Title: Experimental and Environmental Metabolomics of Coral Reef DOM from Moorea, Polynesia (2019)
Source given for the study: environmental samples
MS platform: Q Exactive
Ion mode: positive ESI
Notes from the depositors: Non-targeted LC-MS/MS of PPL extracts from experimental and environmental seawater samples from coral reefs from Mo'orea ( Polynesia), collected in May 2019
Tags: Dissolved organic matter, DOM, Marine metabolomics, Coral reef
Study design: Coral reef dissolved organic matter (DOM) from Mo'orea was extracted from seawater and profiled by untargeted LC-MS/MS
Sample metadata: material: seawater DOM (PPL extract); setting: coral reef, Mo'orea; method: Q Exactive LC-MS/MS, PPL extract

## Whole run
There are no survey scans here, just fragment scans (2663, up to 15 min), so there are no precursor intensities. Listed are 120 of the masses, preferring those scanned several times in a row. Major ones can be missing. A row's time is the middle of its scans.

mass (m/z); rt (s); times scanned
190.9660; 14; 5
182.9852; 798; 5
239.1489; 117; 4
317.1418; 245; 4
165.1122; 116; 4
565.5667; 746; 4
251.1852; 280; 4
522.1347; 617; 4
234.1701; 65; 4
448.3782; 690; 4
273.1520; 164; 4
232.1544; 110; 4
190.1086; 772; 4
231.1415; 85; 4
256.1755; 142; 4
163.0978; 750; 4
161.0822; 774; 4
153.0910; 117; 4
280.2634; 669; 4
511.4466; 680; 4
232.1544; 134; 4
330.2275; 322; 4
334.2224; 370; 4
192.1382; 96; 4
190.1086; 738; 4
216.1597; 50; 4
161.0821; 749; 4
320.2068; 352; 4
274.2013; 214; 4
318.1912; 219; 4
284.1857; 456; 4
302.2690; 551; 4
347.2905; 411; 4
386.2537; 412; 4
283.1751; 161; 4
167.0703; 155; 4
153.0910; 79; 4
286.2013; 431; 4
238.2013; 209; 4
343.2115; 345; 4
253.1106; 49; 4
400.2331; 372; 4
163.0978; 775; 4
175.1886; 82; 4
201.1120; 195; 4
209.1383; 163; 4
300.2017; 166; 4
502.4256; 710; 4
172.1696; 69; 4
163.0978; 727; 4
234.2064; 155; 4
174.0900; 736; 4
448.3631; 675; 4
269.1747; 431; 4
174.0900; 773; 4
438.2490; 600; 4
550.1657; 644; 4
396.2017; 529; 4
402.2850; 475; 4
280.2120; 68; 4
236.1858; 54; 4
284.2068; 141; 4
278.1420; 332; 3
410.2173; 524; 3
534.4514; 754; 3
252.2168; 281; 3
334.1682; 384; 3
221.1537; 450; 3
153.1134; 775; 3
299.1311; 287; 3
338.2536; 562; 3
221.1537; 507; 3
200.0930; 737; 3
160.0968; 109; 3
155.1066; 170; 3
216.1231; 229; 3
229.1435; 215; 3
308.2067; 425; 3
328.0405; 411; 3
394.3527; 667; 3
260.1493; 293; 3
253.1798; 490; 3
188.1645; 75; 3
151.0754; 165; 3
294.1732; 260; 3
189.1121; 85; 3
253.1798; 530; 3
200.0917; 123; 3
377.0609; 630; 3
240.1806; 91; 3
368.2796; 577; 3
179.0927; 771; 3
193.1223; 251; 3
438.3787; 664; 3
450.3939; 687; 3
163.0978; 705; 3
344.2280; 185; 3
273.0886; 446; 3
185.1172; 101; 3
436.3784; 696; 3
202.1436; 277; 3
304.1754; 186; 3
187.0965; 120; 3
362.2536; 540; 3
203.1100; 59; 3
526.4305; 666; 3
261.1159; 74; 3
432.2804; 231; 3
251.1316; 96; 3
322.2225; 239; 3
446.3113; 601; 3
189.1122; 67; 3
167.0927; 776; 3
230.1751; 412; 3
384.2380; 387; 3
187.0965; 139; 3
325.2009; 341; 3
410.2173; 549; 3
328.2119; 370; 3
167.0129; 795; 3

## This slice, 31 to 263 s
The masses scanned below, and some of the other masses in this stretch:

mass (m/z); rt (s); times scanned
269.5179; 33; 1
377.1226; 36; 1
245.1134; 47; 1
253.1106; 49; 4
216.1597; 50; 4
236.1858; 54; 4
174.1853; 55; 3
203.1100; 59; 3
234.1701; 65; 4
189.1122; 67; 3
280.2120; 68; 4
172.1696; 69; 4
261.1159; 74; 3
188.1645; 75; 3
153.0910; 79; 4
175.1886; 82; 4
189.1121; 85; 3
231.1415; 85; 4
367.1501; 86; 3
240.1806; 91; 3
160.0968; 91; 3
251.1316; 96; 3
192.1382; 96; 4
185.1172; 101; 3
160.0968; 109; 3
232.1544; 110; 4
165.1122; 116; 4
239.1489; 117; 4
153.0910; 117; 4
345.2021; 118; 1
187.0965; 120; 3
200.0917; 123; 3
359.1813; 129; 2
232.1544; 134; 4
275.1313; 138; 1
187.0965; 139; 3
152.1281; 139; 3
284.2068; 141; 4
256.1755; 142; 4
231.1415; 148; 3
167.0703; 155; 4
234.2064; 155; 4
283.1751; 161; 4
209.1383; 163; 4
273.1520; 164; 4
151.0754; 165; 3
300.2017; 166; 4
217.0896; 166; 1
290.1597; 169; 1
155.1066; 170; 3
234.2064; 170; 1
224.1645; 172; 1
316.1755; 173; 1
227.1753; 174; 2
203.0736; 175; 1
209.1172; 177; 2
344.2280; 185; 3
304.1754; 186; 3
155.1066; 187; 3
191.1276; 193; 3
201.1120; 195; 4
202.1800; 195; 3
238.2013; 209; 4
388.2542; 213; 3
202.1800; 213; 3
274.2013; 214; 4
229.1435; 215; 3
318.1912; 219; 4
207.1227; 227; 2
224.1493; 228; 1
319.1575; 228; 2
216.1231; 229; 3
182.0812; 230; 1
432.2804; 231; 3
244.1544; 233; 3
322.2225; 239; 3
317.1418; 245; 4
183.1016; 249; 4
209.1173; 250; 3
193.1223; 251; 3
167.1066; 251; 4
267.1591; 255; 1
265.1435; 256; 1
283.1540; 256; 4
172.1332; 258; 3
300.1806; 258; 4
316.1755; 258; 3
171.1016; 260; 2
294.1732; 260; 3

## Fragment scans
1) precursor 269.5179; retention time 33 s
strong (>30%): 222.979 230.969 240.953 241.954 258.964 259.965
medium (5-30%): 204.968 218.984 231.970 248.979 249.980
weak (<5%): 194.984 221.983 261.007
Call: Likely inorganic or metal-containing ion.

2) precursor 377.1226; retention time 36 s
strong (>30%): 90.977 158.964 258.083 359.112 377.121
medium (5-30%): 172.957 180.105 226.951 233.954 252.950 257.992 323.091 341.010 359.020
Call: Precursor loses H2O to 359.112, 3 H2O to 323.091. No formula scored well. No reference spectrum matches.

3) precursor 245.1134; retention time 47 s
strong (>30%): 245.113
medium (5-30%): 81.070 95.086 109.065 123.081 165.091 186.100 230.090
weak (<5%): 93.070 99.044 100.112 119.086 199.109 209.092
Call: Tentatively Palythine, COC1=C(N)CC(O)(CO)CC1=NCC(=O)O (C10H16N2O5, [M+H]+). Likely class: Carboxylic acids and derivatives.
Peak assignments: m/z 81.070 C6H9+ loss of C4H8N2O5; m/z 93.070 C7H9+ loss of C3H8N2O5; m/z 95.086 C7H11+ loss of C3H6N2O5; m/z 99.044 C5H7O2+ loss of C5H10N2O3; m/z 100.112 C6H14N+ loss of C4H3NO5; m/z 109.065 C7H9O+ loss of C3H8N2O4; m/z 119.086 C9H11+ loss of CH6N2O5; m/z 199.109 C9H15N2O3+ loss of CH2O2; m/z 209.092 C10H13N2O3+ loss of 2 H2O; m/z 230.090 C9H14N2O5+•; m/z 245.113 C10H17N2O5+ precursor
Candidates for C10H16N2O5 [M+H]+, with the chance of each: Palythine, COC1=C(N)CC(O)(CO)CC1=NCC(=O)O: 0.54; something else: 0.46

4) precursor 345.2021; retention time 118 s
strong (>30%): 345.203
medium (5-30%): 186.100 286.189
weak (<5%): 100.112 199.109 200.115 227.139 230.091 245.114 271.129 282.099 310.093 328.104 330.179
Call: C16H29N2O6+; most likely C16H28N2O6 as [M+H]+. No structure assigned. Likely class: Carboxylic acids and derivatives.
Peak assignments: m/z 100.112 C6H14N+; m/z 199.109 C9H15N2O3+ loss of C7H14O3; m/z 227.139 C11H19N2O3+ loss of C5H10O3; m/z 245.114 C10H17N2O5+ loss of C6H12O; m/z 271.129 C12H19N2O5+ loss of C4H10O; m/z 330.179 C15H26N2O6+•; m/z 345.203 C16H29N2O6+ precursor

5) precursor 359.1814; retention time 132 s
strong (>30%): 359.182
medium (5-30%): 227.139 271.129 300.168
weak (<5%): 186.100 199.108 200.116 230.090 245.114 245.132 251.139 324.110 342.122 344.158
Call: C16H27N2O7+; most likely C16H26N2O7 as [M+H]+. No structure assigned. Likely class: Carboxylic acids and derivatives.
Peak assignments: m/z 199.108 C9H15N2O3+ loss of C7H12O4; m/z 227.139 C11H19N2O3+ loss of C5H8O4; m/z 245.114 C10H17N2O5+ loss of C6H10O2; m/z 251.139 C13H19N2O3+ loss of C3H8O4; m/z 271.129 C12H19N2O5+ loss of C4H8O2; m/z 300.168 C14H24N2O5+•; m/z 344.158 C15H24N2O7+•; m/z 359.182 C16H27N2O7+ precursor

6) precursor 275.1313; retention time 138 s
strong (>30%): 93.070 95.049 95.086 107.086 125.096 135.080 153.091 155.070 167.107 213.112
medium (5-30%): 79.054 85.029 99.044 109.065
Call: Level 4: C13H22O4S | [M+H]+.
Peak assignments: m/z 79.054 C6H7+ loss of C7H16O4S; m/z 85.029 C4H5O2+ loss of C9H18O2S; m/z 93.070 C7H9+ loss of C6H14O4S; m/z 95.049 C6H7O+ loss of C7H16O3S; m/z 95.086 C7H11+ loss of C6H12O4S; m/z 99.044 C5H7O2+ loss of C8H16O2S; m/z 107.086 C8H11+ loss of C5H12O4S; m/z 109.065 C7H9O+ loss of C6H14O3S; m/z 125.096 C8H13O+ loss of C5H10O3S; m/z 135.080 C9H11O+; m/z 153.091 C9H13O2+ loss of C4H10O2S; m/z 155.070 C8H11O3+ loss of C5H12OS; m/z 167.107 C10H15O2+ loss of C3H8O2S; m/z 213.112 C11H17O4+ loss of C2H6S

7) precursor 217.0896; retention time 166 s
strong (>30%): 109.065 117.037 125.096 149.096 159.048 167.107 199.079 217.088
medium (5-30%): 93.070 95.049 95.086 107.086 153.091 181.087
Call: Ion formula probably C10H17O3S+.
Peak assignments: m/z 93.070 C7H9+ loss of C3H8O3S; m/z 95.049 C6H7O+ loss of C4H10O2S; m/z 95.086 C7H11+ loss of C3H6O3S; m/z 107.086 C8H11+ loss of C2H6O3S; m/z 109.065 C7H9O+ loss of C3H8O2S; m/z 117.037 C5H9OS+ loss of C5H8O2; m/z 125.096 C8H13O+ loss of C2H4O2S; m/z 149.096 C10H13O+; m/z 153.091 C9H13O2+ loss of CH4OS; m/z 159.048 C7H11O2S+ loss of C3H6O; m/z 167.107 C10H15O2+ loss of H2OS; m/z 181.087 C10H13O3+; m/z 199.079 C10H15O2S+ loss of H2O; m/z 217.088 C10H17O3S+ precursor

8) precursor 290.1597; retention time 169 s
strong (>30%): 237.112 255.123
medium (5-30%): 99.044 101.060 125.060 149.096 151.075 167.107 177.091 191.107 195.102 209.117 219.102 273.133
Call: C13H24NO6+; most likely C13H20O6 as [M+NH4]+. No structure assigned.
Peak assignments: m/z 99.044 C5H7O2+ loss of C8H17NO4; m/z 101.060 C5H9O2+ loss of C8H15NO4; m/z 125.060 C7H9O2+ loss of C6H15NO4; m/z 149.096 C10H13O+; m/z 151.075 C9H11O2+; m/z 167.107 C10H15O2+ loss of C3H9NO4; m/z 177.091 C11H13O2+; m/z 191.107 C12H15O2+; m/z 195.102 C11H15O3+; m/z 209.117 C12H17O3+; m/z 219.102 C13H15O3+; m/z 237.112 C13H17O4+ loss of 2 H2O + NH3; m/z 255.123 C13H19O5+ loss of H2O + NH3; m/z 273.133 C13H21O6+ loss of NH3

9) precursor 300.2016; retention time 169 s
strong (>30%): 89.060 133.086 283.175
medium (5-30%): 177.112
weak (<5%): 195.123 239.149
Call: Hexaethylene glycol, OCCOCCOCCOCCOCCOCCO; C12H26O7, [M+NH4]+. No standard was run.
Peak assignments: m/z 89.060 C4H9O2+; m/z 195.123 C8H19O5+ loss of C4H11NO2; m/z 283.175 C12H27O7+ loss of NH3
Candidates for C12H26O7 [M+NH4]+, with the chance of each: Hexaethylene glycol, OCCOCCOCCOCCOCCOCCO: 0.95; something else: 0.05

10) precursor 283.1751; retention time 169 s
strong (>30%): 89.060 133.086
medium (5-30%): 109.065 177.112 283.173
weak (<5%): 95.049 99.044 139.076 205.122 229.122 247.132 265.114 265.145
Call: [M+H]+ of C12H26O7. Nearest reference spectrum Hexaethylene glycol, C(CO)OCCOCCOCCOCCOCCO; the fit is partial, so an isomer is as likely. (Organooxygen compounds).
Peak assignments: m/z 89.060 C4H9O2+ loss of C8H18O5; m/z 177.112 C8H17O4+ loss of C4H10O3; m/z 283.173 C12H27O7+ precursor

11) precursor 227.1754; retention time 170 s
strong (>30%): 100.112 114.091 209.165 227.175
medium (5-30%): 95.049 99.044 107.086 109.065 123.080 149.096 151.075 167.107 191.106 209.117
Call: Ion formula C12H23N2O2+; adduct and structure open.
Peak assignments: m/z 95.049 C6H7O+ loss of C6H16N2O; m/z 99.044 C5H7O2+ loss of C7H16N2; m/z 100.112 C6H14N+ loss of C6H9NO2; m/z 107.086 C8H11+ loss of C4H12N2O2; m/z 109.065 C7H9O+ loss of C5H14N2O; m/z 114.091 C6H12NO+ loss of C6H11NO; m/z 149.096 C10H13O+; m/z 167.107 C10H15O2+ loss of C2H8N2; m/z 209.165 C12H21N2O+ loss of H2O; m/z 227.175 C12H23N2O2+ precursor

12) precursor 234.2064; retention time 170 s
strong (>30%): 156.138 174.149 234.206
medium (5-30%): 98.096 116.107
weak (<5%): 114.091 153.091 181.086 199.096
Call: Ion formula C12H28NO3+; adduct and structure open. Likely class: Organooxygen compounds.
Peak assignments: m/z 98.096 C6H12N+; m/z 114.091 C6H12NO+; m/z 116.107 C6H14NO+ loss of C6H14O2; m/z 156.138 C9H18NO+; m/z 174.149 C9H20NO2+ loss of C3H8O; m/z 234.206 C12H28NO3+ precursor

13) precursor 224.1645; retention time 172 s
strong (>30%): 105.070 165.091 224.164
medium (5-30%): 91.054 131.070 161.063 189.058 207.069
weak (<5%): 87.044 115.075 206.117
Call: Ion formula C13H22NO2+; adduct and structure open.
Peak assignments: m/z 91.054 C7H7+ loss of C6H15NO2; m/z 105.070 C8H9+ loss of C5H13NO2; m/z 165.091 C10H13O2+ loss of C3H9N; m/z 224.164 C13H22NO2+ precursor

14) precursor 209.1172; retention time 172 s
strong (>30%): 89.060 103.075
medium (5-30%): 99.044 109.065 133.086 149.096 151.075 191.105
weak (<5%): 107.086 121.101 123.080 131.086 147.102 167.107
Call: Ion formula C12H17O3+; adduct and structure open.
Peak assignments: m/z 99.044 C5H7O2+ loss of C7H10O; m/z 103.075 C5H11O2+ loss of C7H6O; m/z 107.086 C8H11+ loss of C4H6O3; m/z 109.065 C7H9O+ loss of C5H8O2; m/z 131.086 C10H11+ loss of C2H6O3; m/z 149.096 C10H13O+ loss of C2H4O2; m/z 151.075 C9H11O2+ loss of C3H6O

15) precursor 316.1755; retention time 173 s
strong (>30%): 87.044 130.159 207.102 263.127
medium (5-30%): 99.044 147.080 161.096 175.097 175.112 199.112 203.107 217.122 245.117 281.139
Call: Ion formula probably C15H26NO6+.
Peak assignments: m/z 87.044 C4H7O2+; m/z 99.044 C5H7O2+; m/z 147.080 C10H11O+; m/z 161.096 C11H13O+; m/z 175.097 C8H15O4+ loss of C7H11NO2; m/z 175.112 C12H15O+; m/z 199.112 C14H15O+; m/z 203.107 C13H15O2+; m/z 207.102 C12H15O3+; m/z 217.122 C14H17O2+; m/z 245.117 C15H17O3+; m/z 263.127 C15H19O4+ loss of 2 H2O + NH3; m/z 281.139 C15H21O5+ loss of H2O + NH3

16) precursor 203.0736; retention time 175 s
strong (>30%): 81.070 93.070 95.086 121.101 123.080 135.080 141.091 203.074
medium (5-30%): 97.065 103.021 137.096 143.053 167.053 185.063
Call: Ion formula C9H15O3S+; adduct and structure open.
Peak assignments: m/z 81.070 C6H9+ loss of C3H6O3S; m/z 93.070 C7H9+ loss of C2H6O3S; m/z 95.086 C7H11+ loss of C2H4O3S; m/z 97.065 C6H9O+ loss of C3H6O2S; m/z 103.021 C4H7OS+ loss of C5H8O2; m/z 135.080 C9H11O+; m/z 137.096 C9H13O+ loss of H2O2S; m/z 141.091 C8H13O2+ loss of CH2OS; m/z 143.053 C7H11OS+ loss of C2H4O2; m/z 167.053 C9H11OS+ loss of 2 H2O; m/z 185.063 C9H13O2S+ loss of H2O; m/z 203.074 C9H15O3S+ precursor

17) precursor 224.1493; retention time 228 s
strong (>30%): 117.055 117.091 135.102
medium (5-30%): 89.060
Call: Ion formula C9H22NO5+; adduct and structure open.
Peak assignments: m/z 89.060 C4H9O2+ loss of C5H13NO3; m/z 117.055 C5H9O3+; m/z 117.091 C6H13O2+ loss of C3H9NO3; m/z 135.102 C6H15O3+ loss of C3H7NO2

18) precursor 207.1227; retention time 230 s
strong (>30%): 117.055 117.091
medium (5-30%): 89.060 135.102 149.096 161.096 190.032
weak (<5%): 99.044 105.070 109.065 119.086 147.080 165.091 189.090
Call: C9H19O5+; most likely C9H18O5 as [M+H]+. No structure assigned.
Peak assignments: m/z 89.060 C4H9O2+ loss of C5H10O3; m/z 117.055 C5H9O3+ loss of C4H10O2; m/z 117.091 C6H13O2+ loss of C3H6O3; m/z 135.102 C6H15O3+ loss of C3H4O2

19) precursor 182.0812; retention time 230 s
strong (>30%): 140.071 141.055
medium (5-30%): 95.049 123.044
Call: Ion formula C9H12NO3+; adduct and structure open.
Peak assignments: m/z 95.049 C6H7O+ loss of C3H5NO2; m/z 123.044 C7H7O2+ loss of C2H5NO; m/z 140.071 C7H10NO2+ loss of C2H2O; m/z 141.055 C7H9O3+ loss of C2H3N

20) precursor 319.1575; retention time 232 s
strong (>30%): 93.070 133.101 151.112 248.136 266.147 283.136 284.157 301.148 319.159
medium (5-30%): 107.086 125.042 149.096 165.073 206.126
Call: Precursor loses H2O to 301.148, 2 H2O to 283.136. Low-mass fragments fit 151.112 C10H15O+, 149.096 C10H13O+, 107.086 C8H11+, 93.070 C7H9+. No formula scored well. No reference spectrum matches.

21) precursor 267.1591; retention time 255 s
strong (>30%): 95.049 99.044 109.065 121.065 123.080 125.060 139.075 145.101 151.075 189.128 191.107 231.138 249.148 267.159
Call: Ion formula C15H23O4+; adduct and structure open.
Peak assignments: m/z 95.049 C6H7O+ loss of C9H16O3; m/z 99.044 C5H7O2+ loss of C10H16O2; m/z 109.065 C7H9O+ loss of C8H14O3; m/z 121.065 C8H9O+ loss of C7H14O3; m/z 125.060 C7H9O2+ loss of C8H14O2; m/z 139.075 C8H11O2+ loss of C7H12O2; m/z 145.101 C11H13+ loss of C4H10O4; m/z 151.075 C9H11O2+ loss of C6H12O2; m/z 189.128 C13H17O+ loss of C2H6O3; m/z 191.107 C12H15O2+ loss of C3H8O2; m/z 231.138 C15H19O2+ loss of 2 H2O; m/z 249.148 C15H21O3+ loss of H2O; m/z 267.159 C15H23O4+ precursor

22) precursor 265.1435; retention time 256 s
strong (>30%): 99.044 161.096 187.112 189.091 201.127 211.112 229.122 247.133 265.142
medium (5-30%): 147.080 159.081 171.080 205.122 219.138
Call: Ion formula C15H21O4+; adduct and structure open.
Peak assignments: m/z 99.044 C5H7O2+ loss of C10H14O2; m/z 147.080 C10H11O+ loss of C5H10O3; m/z 159.081 C11H11O+ loss of C4H10O3; m/z 161.096 C11H13O+ loss of C4H8O3; m/z 171.080 C12H11O+; m/z 187.112 C13H15O+ loss of C2H6O3; m/z 189.091 C12H13O2+ loss of C3H8O2; m/z 201.127 C14H17O+ loss of CH2O2 + H2O; m/z 205.122 C13H17O2+ loss of C2H4O2; m/z 211.112 C15H15O+ loss of 3 H2O; m/z 219.138 C14H19O2+ loss of CH2O2; m/z 229.122 C15H17O2+ loss of 2 H2O; m/z 247.133 C15H19O3+ loss of H2O; m/z 265.142 C15H21O4+ precursor

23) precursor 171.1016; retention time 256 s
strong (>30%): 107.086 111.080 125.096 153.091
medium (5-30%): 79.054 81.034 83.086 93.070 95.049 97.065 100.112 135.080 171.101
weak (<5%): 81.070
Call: Level 3: related to the [M+H]+ ion of 3-phenyllactic acid, O=C(O)C(O)Cc1ccccc1, with +H4 (+4.0313 Da). Likely C9H14O3, observed as [M+H]+. Most simply four more hydrogens, position undetermined. Treat the relationship as a lead only.
Peak assignments: m/z 79.054 C6H7+ loss of C3H8O3; m/z 81.070 C6H9+ loss of C3H6O3; m/z 83.086 C6H11+ loss of C3H4O3; m/z 93.070 C7H9+ loss of C2H6O3; m/z 107.086 C8H11+ loss of CH2O2 + H2O; m/z 111.080 C7H11O+ loss of C2H4O2; m/z 125.096 C8H13O+ loss of CH2O2; m/z 135.080 C9H11O+ loss of 2 H2O; m/z 153.091 C9H13O2+ loss of H2O; m/z 171.101 C9H15O3+ precursor

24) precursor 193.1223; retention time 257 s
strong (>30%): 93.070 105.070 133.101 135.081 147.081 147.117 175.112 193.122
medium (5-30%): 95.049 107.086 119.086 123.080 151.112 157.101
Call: Ion formula C12H17O2+; adduct and structure open.
Peak assignments: m/z 93.070 C7H9+ loss of C5H8O2; m/z 95.049 C6H7O+ loss of C6H10O; m/z 105.070 C8H9+ loss of C4H8O2; m/z 107.086 C8H11+ loss of C4H6O2; m/z 119.086 C9H11+ loss of C3H6O2; m/z 135.081 C9H11O+ loss of C3H6O; m/z 147.081 C10H11O+ loss of C2H6O; m/z 147.117 C11H15+ loss of CH2O2; m/z 151.112 C10H15O+ loss of C2H2O; m/z 157.101 C12H13+ loss of 2 H2O; m/z 175.112 C12H15O+ loss of H2O; m/z 193.122 C12H17O2+ precursor

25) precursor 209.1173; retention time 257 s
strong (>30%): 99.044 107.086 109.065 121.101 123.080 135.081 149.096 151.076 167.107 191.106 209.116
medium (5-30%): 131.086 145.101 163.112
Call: Ion formula C12H17O3+; adduct and structure open.
Peak assignments: m/z 99.044 C5H7O2+ loss of C7H10O; m/z 107.086 C8H11+ loss of C4H6O3; m/z 109.065 C7H9O+ loss of C5H8O2; m/z 131.086 C10H11+ loss of C2H6O3; m/z 135.081 C9H11O+ loss of C3H6O2; m/z 145.101 C11H13+ loss of CH2O2 + H2O; m/z 149.096 C10H13O+ loss of C2H4O2; m/z 151.076 C9H11O2+ loss of C3H6O; m/z 163.112 C11H15O+ loss of CH2O2; m/z 167.107 C10H15O2+ loss of C2H2O; m/z 191.106 C12H15O2+ loss of H2O; m/z 209.116 C12H17O3+ precursor

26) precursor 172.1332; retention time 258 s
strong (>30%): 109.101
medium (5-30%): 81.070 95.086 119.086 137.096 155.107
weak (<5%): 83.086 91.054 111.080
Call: C9H18NO2+; most likely C9H14O2 as [M+NH4]+. No structure assigned.
Peak assignments: m/z 81.070 C6H9+ loss of C3H9NO2; m/z 83.086 C6H11+ loss of C3H7NO2; m/z 95.086 C7H11+ loss of C2H7NO2; m/z 109.101 C8H13+ loss of CH5NO2; m/z 111.080 C7H11O+ loss of C2H7NO; m/z 119.086 C9H11+ loss of 2 H2O + NH3; m/z 137.096 C9H13O+ loss of H2O + NH3; m/z 155.107 C9H15O2+ loss of NH3

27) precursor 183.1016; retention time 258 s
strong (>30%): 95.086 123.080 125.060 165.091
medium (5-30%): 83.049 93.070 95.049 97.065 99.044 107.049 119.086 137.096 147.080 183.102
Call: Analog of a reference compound (COc1ccc(OC)c(CCN)c1); mass difference +0.9840, +O -HN. That gives C10H14O3 ([M+H]+). The formula is firmer than the structure.
Peak assignments: m/z 83.049 C5H7O+ loss of C5H8O2; m/z 93.070 C7H9+ loss of C3H6O3; m/z 95.086 C7H11+ loss of C3H4O3; m/z 97.065 C6H9O+ loss of C4H6O2; m/z 119.086 C9H11+ loss of CH2O2 + H2O; m/z 125.060 C7H9O2+ loss of C3H6O; m/z 137.096 C9H13O+ loss of CH2O2; m/z 147.080 C10H11O+ loss of 2 H2O; m/z 165.091 C10H13O2+ loss of H2O; m/z 183.102 C10H15O3+ precursor

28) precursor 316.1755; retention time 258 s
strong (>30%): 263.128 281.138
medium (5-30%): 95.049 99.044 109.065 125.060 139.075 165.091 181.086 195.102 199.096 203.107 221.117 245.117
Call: Ion formula C15H26NO6+; adduct and structure open.
Peak assignments: m/z 95.049 C6H7O+; m/z 99.044 C5H7O2+; m/z 109.065 C7H9O+; m/z 125.060 C7H9O2+ loss of C8H17NO4; m/z 139.075 C8H11O2+ loss of C7H15NO4; m/z 165.091 C10H13O2+ loss of C5H13NO4; m/z 181.086 C10H13O3+ loss of C5H13NO3; m/z 195.102 C11H15O3+ loss of C4H11NO3; m/z 199.096 C10H15O4+ loss of C5H11NO2; m/z 203.107 C13H15O2+; m/z 221.117 C13H17O3+; m/z 245.117 C15H17O3+; m/z 263.128 C15H19O4+ loss of 2 H2O + NH3; m/z 281.138 C15H21O5+ loss of H2O + NH3

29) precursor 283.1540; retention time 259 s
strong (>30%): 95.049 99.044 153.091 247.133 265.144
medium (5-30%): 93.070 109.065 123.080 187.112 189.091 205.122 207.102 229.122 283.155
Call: C15H23O5+; most likely C15H22O5 as [M+H]+. No structure assigned.
Peak assignments: m/z 93.070 C7H9+ loss of C8H14O5; m/z 95.049 C6H7O+ loss of C9H16O4; m/z 99.044 C5H7O2+ loss of C10H16O3; m/z 109.065 C7H9O+ loss of C8H14O4; m/z 153.091 C9H13O2+ loss of C6H10O3; m/z 187.112 C13H15O+; m/z 189.091 C12H13O2+; m/z 205.122 C13H17O2+ loss of C2H6O3; m/z 207.102 C12H15O3+ loss of C3H8O2; m/z 229.122 C15H17O2+ loss of 3 H2O; m/z 247.133 C15H19O3+ loss of 2 H2O; m/z 265.144 C15H21O4+ loss of H2O; m/z 283.155 C15H23O5+ precursor
Candidates for C15H22O5 [M+H]+, with the chance of each: artemisinin, CC1CCC2C(C)C(=O)OC3OC4(C)CCC1C32OO4: 0.24; CCC1C(=O)OC2OC3(C)CCC4CCCC1C42OO3: 0.07; CC1COC2OC3(C)CCC4C(C)C(=O)CC1C24OO3: 0.06; CC1CCC2CC(=O)OC3(C)OC4(C)CCC1C23OO4: 0.06; CC12CC3OC4CCC(=O)OC4CC3OC1CCCO2: 0.05; something else: 0.52

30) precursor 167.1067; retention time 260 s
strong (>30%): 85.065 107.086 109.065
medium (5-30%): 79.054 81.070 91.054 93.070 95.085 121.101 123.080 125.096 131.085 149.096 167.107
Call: Ion formula C10H15O2+; adduct and structure open.
Peak assignments: m/z 79.054 C6H7+ loss of C4H8O2; m/z 81.070 C6H9+ loss of C4H6O2; m/z 85.065 C5H9O+ loss of C5H6O; m/z 91.054 C7H7+ loss of C3H8O2; m/z 93.070 C7H9+ loss of C3H6O2; m/z 95.085 C7H11+ loss of C3H4O2; m/z 107.086 C8H11+ loss of C2H4O2; m/z 109.065 C7H9O+ loss of C3H6O; m/z 125.096 C8H13O+ loss of C2H2O; m/z 131.085 C10H11+ loss of 2 H2O; m/z 149.096 C10H13O+ loss of H2O; m/z 167.107 C10H15O2+ precursor

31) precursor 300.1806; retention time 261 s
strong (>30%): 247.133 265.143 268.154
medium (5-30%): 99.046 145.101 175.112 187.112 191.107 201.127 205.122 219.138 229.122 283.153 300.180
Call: Ion formula C15H26NO5+; adduct and structure open.
Peak assignments: m/z 145.101 C11H13+; m/z 175.112 C12H15O+; m/z 187.112 C13H15O+; m/z 191.107 C12H15O2+; m/z 201.127 C14H17O+; m/z 205.122 C13H17O2+; m/z 219.138 C14H19O2+; m/z 229.122 C15H17O2+; m/z 247.133 C15H19O3+ loss of 2 H2O + NH3; m/z 265.143 C15H21O4+ loss of H2O + NH3; m/z 268.154 C14H22NO4+ loss of CH4O; m/z 283.153 C15H23O5+ loss of NH3; m/z 300.180 C15H26NO5+ precursor

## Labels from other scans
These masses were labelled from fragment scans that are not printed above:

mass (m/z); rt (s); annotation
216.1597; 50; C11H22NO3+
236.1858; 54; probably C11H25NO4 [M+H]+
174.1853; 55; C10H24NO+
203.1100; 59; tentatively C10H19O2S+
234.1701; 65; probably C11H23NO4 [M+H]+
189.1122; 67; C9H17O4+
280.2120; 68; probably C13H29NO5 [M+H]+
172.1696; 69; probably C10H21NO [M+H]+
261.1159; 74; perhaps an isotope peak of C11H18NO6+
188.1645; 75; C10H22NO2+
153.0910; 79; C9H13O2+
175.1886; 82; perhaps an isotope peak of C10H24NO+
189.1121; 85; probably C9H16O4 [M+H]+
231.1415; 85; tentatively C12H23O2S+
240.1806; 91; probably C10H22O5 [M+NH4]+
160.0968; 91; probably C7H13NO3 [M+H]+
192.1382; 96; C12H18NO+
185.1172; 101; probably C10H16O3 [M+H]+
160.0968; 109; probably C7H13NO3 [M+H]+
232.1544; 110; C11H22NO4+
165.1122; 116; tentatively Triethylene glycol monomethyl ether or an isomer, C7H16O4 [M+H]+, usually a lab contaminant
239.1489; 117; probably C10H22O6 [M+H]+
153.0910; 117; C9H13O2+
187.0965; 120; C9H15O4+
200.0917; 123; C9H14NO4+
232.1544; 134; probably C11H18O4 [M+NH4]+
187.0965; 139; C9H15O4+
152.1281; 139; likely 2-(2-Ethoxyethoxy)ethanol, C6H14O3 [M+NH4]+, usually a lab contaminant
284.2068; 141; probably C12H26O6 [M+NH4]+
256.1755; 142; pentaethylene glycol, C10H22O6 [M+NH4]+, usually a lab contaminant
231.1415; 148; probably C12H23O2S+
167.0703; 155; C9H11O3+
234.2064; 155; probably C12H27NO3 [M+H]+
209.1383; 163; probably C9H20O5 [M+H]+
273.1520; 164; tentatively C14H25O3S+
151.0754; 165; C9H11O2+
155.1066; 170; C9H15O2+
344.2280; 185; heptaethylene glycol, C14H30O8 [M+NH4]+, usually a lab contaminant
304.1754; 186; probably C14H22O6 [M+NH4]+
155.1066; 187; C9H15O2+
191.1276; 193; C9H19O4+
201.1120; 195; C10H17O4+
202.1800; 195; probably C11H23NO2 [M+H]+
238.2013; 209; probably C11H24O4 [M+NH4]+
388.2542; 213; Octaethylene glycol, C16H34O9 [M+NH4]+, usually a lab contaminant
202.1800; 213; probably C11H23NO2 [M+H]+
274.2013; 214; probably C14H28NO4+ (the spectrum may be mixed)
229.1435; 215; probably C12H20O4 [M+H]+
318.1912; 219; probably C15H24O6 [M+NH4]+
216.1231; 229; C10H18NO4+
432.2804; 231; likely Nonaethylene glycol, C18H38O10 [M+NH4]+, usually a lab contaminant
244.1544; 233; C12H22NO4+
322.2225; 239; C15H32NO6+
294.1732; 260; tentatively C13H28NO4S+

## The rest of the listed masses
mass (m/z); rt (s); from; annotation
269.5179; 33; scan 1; probably an inorganic or metal-containing ion
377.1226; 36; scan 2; unknown
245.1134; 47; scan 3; tentatively Palythine, C10H16N2O5 [M+H]+
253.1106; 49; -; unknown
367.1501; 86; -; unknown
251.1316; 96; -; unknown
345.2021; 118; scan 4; probably C16H28N2O6 [M+H]+
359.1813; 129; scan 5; probably C16H26N2O7 [M+H]+
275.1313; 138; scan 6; probably C13H22O4S [M+H]+
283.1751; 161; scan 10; tentatively Hexaethylene glycol or an isomer, C12H26O7 [M+H]+, usually a lab contaminant
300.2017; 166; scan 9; Hexaethylene glycol, C12H26O7 [M+NH4]+, usually a lab contaminant
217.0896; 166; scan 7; tentatively C10H17O3S+
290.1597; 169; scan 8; probably C13H20O6 [M+NH4]+
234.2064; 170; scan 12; C12H28NO3+
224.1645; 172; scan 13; C13H22NO2+
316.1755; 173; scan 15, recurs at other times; tentatively C15H26NO6+ (perhaps background, or a peak's tail)
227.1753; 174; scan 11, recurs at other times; C12H23N2O2+ (perhaps background, or a peak's tail)
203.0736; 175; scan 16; C9H15O3S+
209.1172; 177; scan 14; C12H17O3+
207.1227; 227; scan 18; probably C9H18O5 [M+H]+
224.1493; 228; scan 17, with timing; probably [M+NH4]+ of the molecule that gives 207.1227 (C9H18O5)
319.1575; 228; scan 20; unknown
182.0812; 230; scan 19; C9H12NO3+
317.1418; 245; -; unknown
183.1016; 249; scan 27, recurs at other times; probably C10H14O3 [M+H]+ (perhaps background, or a peak's tail)
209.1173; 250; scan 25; C12H17O3+
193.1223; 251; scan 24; C12H17O2+
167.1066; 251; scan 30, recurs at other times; C10H15O2+ (perhaps background, or a peak's tail)
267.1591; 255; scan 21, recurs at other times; C15H23O4+ (perhaps background, or a peak's tail)
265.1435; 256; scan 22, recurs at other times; C15H21O4+ (perhaps background, or a peak's tail)
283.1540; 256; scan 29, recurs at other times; probably C15H22O5 [M+H]+ (perhaps background, or a peak's tail)
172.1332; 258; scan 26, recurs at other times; probably C9H14O2 [M+NH4]+ (perhaps background, or a peak's tail)
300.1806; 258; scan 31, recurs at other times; C15H26NO5+ (perhaps background, or a peak's tail)
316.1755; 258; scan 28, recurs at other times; C15H26NO6+ (perhaps background, or a peak's tail)
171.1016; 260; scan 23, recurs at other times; probably C9H14O3 [M+H]+ (perhaps background, or a peak's tail)

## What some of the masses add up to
- At 227 s, 2 masses probably come from one molecule, C9H18O5: 207.1227 [M+H]+ and 224.1493 [M+NH4]+.